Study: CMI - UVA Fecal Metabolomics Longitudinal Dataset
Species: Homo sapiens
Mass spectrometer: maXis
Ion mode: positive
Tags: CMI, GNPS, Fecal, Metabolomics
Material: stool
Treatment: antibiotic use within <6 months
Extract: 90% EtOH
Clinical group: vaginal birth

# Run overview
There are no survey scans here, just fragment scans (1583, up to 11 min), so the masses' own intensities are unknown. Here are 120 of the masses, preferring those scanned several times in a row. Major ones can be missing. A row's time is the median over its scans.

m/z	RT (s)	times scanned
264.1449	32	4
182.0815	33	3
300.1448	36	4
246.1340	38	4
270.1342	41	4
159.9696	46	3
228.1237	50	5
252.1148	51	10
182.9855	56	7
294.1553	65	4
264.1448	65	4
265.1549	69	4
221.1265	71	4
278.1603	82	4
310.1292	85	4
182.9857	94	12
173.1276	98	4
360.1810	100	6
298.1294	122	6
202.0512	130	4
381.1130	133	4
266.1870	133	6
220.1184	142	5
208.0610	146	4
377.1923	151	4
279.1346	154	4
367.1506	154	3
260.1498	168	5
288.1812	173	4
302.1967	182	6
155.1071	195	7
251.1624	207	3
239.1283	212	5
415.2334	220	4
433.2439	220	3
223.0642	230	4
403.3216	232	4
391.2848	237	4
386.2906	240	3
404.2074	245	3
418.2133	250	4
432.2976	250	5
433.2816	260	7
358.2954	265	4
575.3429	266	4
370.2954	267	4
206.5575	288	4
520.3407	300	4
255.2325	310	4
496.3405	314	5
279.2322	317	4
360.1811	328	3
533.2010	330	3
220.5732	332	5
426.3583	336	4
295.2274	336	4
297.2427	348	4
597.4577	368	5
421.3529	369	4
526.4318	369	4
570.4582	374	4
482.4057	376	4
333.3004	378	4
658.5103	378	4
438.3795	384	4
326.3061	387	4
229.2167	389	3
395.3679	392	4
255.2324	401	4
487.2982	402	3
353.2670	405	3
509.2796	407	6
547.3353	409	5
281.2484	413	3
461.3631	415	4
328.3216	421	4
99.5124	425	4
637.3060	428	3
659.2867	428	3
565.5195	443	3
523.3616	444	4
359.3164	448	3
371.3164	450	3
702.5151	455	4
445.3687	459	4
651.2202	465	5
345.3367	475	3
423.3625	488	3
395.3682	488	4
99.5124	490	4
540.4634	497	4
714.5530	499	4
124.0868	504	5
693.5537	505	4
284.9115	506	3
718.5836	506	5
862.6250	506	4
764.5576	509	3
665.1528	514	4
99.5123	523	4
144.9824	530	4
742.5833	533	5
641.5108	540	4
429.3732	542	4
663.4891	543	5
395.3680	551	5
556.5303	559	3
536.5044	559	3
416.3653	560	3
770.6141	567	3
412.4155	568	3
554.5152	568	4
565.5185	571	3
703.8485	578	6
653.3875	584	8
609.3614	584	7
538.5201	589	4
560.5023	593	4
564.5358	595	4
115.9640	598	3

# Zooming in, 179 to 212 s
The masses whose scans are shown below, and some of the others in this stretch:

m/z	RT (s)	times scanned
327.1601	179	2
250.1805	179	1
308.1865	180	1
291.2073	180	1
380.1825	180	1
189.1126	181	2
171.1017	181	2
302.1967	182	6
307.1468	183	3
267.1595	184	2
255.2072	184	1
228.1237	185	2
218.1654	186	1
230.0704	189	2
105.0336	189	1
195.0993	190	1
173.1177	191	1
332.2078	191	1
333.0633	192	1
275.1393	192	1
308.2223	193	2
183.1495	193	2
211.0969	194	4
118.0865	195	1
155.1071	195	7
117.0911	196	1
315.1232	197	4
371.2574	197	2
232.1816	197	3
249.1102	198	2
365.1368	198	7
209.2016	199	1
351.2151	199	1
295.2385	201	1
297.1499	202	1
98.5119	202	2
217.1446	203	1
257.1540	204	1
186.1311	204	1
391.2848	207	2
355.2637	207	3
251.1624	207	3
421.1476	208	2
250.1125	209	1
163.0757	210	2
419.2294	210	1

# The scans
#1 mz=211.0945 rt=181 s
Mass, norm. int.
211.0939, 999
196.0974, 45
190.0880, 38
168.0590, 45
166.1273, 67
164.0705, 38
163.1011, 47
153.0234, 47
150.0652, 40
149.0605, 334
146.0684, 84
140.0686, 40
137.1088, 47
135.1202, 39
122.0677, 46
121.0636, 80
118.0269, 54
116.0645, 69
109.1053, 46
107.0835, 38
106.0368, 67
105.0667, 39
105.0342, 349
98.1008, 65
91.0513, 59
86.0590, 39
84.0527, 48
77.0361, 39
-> Tentative composition C9H16NaO4+.

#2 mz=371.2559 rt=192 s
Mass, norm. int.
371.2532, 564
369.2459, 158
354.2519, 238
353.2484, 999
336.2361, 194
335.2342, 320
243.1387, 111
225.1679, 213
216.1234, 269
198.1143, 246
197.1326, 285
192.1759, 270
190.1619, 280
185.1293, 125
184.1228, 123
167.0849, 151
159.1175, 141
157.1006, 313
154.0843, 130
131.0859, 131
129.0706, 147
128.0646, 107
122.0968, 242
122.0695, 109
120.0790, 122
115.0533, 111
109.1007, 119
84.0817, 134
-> Tentative composition C19H35N2O5+. This scan alone may not settle the call.

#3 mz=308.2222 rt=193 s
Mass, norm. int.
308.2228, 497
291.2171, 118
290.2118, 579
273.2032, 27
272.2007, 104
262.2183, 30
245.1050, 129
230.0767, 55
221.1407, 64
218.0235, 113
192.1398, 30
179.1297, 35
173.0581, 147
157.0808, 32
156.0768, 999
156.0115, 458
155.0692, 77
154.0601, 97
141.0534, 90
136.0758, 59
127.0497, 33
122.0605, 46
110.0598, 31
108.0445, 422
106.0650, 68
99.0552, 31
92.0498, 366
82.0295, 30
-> Assigned ions: 290.2118 C18H28NO2+, 272.2007 C18H26NO+, 136.0758 C8H10NO+, 108.0445 C6H6NO+, 106.0650 C7H8N+, 92.0498 C6H6N+. Ion C18H30NO3+, likely [M+H]+ of C18H29NO3; structure open.

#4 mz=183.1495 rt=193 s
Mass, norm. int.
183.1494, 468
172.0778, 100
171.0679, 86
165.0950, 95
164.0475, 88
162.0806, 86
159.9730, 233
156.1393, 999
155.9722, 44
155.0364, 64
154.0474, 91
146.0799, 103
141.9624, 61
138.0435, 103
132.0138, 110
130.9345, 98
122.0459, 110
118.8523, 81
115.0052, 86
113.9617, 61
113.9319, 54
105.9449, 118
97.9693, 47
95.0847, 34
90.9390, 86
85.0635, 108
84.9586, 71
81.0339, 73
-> Ion C10H19N2O+, likely [M+H]+ of C10H18N2O; structure open. This scan alone may not settle the call.

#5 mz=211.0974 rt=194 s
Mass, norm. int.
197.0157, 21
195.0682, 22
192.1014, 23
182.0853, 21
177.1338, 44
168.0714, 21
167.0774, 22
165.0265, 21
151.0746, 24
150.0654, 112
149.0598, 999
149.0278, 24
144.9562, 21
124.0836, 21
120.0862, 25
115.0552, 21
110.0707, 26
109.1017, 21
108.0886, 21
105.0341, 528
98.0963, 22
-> [M+H]+ of C11H14O4, probably 2-(2-Hydroxyethoxy)ethyl benzoate, O=C(OCCOCCO)c1ccccc1. Likely class: Benzene and substituted derivatives. This scan alone may not settle the call.
Chance of each structure for C11H14O4 [M+H]+: 2-(2-Hydroxyethoxy)ethyl benzoate, O=C(OCCOCCO)c1ccccc1 0.76 | none of these 0.24

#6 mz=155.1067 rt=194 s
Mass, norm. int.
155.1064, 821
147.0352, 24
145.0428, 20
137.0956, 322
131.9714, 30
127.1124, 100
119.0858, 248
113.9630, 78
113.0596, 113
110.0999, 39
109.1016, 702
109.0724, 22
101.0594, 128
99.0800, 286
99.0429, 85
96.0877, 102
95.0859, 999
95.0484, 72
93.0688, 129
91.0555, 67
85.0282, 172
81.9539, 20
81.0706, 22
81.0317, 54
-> Fragment formulas: 109.1016 C8H13+, 95.0859 C7H11+. Ion formula C9H15O2+; adduct and structure open.

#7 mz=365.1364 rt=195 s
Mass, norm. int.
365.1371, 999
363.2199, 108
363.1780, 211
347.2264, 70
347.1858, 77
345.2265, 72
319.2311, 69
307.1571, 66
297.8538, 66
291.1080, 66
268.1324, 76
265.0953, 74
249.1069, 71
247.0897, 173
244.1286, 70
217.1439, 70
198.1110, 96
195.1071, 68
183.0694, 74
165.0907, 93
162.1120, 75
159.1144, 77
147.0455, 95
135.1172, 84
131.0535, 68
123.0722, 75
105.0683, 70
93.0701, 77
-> Tentative composition C20H22NaO5+. This scan alone may not settle the call.

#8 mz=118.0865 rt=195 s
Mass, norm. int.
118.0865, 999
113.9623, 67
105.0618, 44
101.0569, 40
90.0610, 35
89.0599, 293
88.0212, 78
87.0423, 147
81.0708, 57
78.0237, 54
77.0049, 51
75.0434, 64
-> Peaks explained: 89.0599 C4H9O2+, 75.0434 C3H7O2+. Ion formula C5H12NO2+; adduct and structure open.

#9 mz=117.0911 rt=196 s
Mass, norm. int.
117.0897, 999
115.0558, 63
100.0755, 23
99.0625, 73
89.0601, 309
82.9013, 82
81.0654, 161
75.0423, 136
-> Ion C6H13O2+, likely [M+H]+ of C6H12O2; structure open.

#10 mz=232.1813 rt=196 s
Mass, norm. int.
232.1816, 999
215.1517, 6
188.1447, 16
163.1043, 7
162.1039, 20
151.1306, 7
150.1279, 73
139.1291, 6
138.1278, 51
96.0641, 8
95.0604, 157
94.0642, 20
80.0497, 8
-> Assigned product ions: 150.1279 C10H16N+, 138.1278 C9H16N+, 95.0604 C5H7N2+, 80.0497 C5H6N+. Ion C14H22N3+, likely [M+H]+ of C14H21N3; structure open.

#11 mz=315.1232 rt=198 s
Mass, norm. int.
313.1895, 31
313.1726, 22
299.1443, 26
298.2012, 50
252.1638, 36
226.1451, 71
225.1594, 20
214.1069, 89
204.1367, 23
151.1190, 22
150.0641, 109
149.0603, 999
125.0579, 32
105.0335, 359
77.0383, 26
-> Tentatively Diethylene glycol dibenzoate, O=C(OCCOCCOC(=O)c1ccccc1)c1ccccc1 (C18H18O5, [M+H]+). This scan alone may not settle the call.
Chance of each structure for C18H18O5 [M+H]+: Diethylene glycol dibenzoate, O=C(OCCOCCOC(=O)c1ccccc1)c1ccccc1 0.62 | none of these 0.38

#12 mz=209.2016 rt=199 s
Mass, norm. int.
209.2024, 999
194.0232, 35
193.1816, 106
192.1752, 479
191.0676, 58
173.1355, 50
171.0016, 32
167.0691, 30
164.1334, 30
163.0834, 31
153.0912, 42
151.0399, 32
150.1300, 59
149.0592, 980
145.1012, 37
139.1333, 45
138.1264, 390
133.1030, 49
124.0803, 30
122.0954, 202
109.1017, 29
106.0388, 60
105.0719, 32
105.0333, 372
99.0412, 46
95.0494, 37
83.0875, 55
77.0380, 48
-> Tentative composition C13H25N2+. The call may need more than this one scan.

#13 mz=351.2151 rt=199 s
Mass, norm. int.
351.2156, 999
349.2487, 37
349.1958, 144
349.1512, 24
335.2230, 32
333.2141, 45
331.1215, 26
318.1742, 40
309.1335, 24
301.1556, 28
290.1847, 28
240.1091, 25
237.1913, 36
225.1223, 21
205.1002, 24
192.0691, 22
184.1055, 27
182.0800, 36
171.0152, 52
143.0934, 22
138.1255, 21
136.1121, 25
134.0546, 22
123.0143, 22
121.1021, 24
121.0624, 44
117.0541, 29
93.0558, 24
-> Tentative composition C18H32NaO5+. This scan alone may not settle the call.

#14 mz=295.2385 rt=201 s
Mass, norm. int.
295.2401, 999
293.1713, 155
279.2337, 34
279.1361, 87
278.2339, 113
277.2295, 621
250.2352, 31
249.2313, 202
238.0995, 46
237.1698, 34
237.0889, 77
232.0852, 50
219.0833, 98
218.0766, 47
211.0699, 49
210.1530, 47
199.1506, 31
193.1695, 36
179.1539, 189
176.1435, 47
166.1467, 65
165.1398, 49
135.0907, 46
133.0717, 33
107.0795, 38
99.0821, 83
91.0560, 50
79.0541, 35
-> Fragment formulas: 193.1695 C12H21N2+, 179.1539 C11H19N2+, 176.1435 C12H18N+, 165.1398 C10H17N2+, 79.0541 C6H7+. Tentative composition C17H31N2O2+.

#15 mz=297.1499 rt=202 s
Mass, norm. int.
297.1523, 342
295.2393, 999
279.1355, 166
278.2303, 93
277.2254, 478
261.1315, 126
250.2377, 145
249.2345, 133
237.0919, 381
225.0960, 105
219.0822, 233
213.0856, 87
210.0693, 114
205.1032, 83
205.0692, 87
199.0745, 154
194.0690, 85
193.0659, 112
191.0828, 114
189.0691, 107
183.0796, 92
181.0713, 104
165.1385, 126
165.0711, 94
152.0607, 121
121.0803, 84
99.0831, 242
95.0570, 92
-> Ion formula C19H21O3+; adduct and structure open. This scan alone may not settle the call. Some main peaks are unassigned, so the spectrum may be mixed.

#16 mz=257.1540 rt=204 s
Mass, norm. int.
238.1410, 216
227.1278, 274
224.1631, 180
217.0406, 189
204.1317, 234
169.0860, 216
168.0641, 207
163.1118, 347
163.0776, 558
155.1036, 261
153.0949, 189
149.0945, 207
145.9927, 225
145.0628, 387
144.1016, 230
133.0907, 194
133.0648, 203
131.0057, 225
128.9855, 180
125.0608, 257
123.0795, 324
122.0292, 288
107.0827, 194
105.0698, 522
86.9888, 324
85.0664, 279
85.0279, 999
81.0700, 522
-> Fragment formulas: 105.0698 C8H9+, 85.0279 C4H5O2+, 81.0700 C6H9+. Tentatively Bisphenol C, Cc1cc(C(C)(C)c2ccc(O)c(C)c2)ccc1O (C17H20O2, [M+H]+). Some main peaks are unassigned, so the spectrum may be mixed.

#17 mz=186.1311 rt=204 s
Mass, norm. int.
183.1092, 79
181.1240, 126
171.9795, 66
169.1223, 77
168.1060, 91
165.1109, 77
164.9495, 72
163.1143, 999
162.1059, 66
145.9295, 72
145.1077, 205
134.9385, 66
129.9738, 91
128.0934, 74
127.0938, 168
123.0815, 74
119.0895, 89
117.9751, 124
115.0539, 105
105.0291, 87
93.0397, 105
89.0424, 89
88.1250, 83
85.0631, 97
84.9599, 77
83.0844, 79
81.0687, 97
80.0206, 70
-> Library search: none. No confident formula.

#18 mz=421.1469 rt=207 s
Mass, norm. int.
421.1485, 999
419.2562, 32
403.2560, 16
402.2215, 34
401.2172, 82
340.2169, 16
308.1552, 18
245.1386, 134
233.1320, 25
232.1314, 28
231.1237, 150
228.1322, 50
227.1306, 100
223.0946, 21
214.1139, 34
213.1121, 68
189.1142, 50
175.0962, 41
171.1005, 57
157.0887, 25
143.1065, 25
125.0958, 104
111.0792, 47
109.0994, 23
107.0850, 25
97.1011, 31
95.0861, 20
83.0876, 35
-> Tentative composition C19H26NaO9+. This scan alone may not settle the call.

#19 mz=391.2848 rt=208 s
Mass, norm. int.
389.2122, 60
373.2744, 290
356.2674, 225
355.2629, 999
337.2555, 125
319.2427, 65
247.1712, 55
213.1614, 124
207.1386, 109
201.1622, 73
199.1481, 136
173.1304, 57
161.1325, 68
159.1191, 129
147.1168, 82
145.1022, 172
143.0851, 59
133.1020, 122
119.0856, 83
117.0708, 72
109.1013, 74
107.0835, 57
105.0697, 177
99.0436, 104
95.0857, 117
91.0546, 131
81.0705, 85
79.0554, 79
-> Fragment formulas: 373.2744 C24H37O3+, 355.2629 C24H35O2+. Ion formula C24H39O4+; adduct and structure open. Likely class: Steroids and steroid derivatives.

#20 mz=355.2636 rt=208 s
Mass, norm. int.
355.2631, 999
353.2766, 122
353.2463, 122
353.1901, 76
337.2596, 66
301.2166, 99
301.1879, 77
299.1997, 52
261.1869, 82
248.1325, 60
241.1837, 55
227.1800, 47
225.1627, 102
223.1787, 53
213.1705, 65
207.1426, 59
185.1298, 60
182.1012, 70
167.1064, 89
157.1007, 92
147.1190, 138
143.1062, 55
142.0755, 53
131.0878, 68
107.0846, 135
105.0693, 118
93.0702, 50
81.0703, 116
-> Peaks explained: 301.2166 C20H29O2+, 105.0693 C8H9+, 81.0703 C6H9+. Tentative composition C24H35O2+.

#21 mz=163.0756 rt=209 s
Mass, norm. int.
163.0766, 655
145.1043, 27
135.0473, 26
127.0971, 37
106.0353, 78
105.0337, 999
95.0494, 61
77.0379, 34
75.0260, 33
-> Ion C10H11O2+, likely [M+H]+ of C10H10O2; structure open. This scan alone may not settle the call.
Chance of each structure: CC(C)C(=O)c1ccc(O)c(O)c1 as [M+H-H2O]+ 0.12 | Benzoylacetone, CC(=O)CC(=O)c1ccccc1 as [M+H]+ 0.08 | Allyl benzoate, C=CCOC(=O)c1ccccc1 as [M+H]+ 0.06 | none of these 0.74

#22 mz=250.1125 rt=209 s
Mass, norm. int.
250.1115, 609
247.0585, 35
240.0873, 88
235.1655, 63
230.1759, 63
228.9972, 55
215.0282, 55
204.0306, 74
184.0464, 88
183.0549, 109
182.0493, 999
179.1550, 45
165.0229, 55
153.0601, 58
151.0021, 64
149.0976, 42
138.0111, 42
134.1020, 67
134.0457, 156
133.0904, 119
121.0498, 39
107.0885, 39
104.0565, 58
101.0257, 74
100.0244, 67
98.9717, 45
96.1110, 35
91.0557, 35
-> Ion C11H16N5S+, likely [M+H]+ of C11H15N5S; structure open. Likely class: Imidazopyrimidines. This scan alone may not settle the call.
Chance of each structure for C11H15N5S [M+H]+: N-(3-methylbut-2-enyl)-2-methylsulfanyl-7H-purin-6-amine, CSc1nc(NCC=C(C)C)c2[nH]cnc2n1 0.31 | none of these 0.69

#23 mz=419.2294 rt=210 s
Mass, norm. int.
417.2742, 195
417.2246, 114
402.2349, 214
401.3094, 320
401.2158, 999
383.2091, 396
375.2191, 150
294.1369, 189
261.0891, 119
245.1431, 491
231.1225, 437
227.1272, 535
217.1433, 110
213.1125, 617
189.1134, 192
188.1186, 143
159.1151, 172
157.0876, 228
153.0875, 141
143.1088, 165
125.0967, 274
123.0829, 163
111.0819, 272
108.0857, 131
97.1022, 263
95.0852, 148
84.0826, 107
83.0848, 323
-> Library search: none. No confident formula. Losses from the precursor: 2 H2O to 383.2091. Fragments with one fitting formula: 125.0967 C8H13O+, 95.0852 C7H11+.

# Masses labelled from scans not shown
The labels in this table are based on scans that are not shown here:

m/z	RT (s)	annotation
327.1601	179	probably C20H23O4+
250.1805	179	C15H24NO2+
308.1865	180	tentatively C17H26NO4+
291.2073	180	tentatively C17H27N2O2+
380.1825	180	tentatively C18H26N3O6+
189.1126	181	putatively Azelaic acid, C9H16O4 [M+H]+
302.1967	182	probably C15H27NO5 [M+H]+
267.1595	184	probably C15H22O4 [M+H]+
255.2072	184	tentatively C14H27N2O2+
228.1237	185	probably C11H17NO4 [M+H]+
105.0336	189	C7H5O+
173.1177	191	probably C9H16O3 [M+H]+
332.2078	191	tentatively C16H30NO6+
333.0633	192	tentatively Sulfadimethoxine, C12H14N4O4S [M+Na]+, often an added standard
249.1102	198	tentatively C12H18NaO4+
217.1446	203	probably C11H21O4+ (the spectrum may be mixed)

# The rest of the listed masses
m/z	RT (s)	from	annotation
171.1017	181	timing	probably [M+H-H2O]+ of the molecule that gives 189.1126 (putatively Azelaic acid)
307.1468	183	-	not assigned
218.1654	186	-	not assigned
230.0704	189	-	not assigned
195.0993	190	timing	probably [M+Na]+ of the molecule that gives 173.1177 (C9H16O3)
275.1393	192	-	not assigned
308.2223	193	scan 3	probably C18H29NO3 [M+H]+
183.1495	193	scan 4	probably C10H18N2O [M+H]+
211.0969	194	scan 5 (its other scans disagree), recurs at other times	likely 2-(2-Hydroxyethoxy)ethyl benzoate, C11H14O4 [M+H]+, usually a lab contaminant (perhaps background, or a peak's tail)
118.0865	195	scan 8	probably C5H12NO2+
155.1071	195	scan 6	C9H15O2+
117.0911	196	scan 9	probably C6H12O2 [M+H]+
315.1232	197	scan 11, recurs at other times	tentatively Diethylene glycol dibenzoate, C18H18O5 [M+H]+, usually a lab contaminant (perhaps background, or a peak's tail)
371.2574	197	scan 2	tentatively C19H35N2O5+
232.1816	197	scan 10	probably C14H21N3 [M+H]+
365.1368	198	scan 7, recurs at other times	tentatively C20H22NaO5+ (perhaps background, or a peak's tail)
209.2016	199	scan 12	tentatively C13H25N2+
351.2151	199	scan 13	tentatively C18H32NaO5+
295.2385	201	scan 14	tentatively C17H31N2O2+
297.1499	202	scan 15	probably C19H21O3+ (the spectrum may be mixed)
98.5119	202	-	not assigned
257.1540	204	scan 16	tentatively Bisphenol C, C17H20O2 [M+H]+ (the spectrum may be mixed), usually a lab contaminant
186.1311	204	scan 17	not assigned
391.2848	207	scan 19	C24H39O4+
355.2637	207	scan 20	tentatively C24H35O2+
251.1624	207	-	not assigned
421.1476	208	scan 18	tentatively C19H26NaO9+
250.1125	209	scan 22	probably C11H15N5S [M+H]+
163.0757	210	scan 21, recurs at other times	probably C10H10O2 [M+H]+ (perhaps background, or a peak's tail)
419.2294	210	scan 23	not assigned

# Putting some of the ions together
- At 181 s, 2 masses probably come from one molecule, putatively Azelaic acid (C9H16O4): 189.1126 [M+H]+ and 171.1017 [M+H-H2O]+.
- At 191 s, 2 masses probably come from one molecule, C9H16O3: 173.1177 [M+H]+ and 195.0993 [M+Na]+.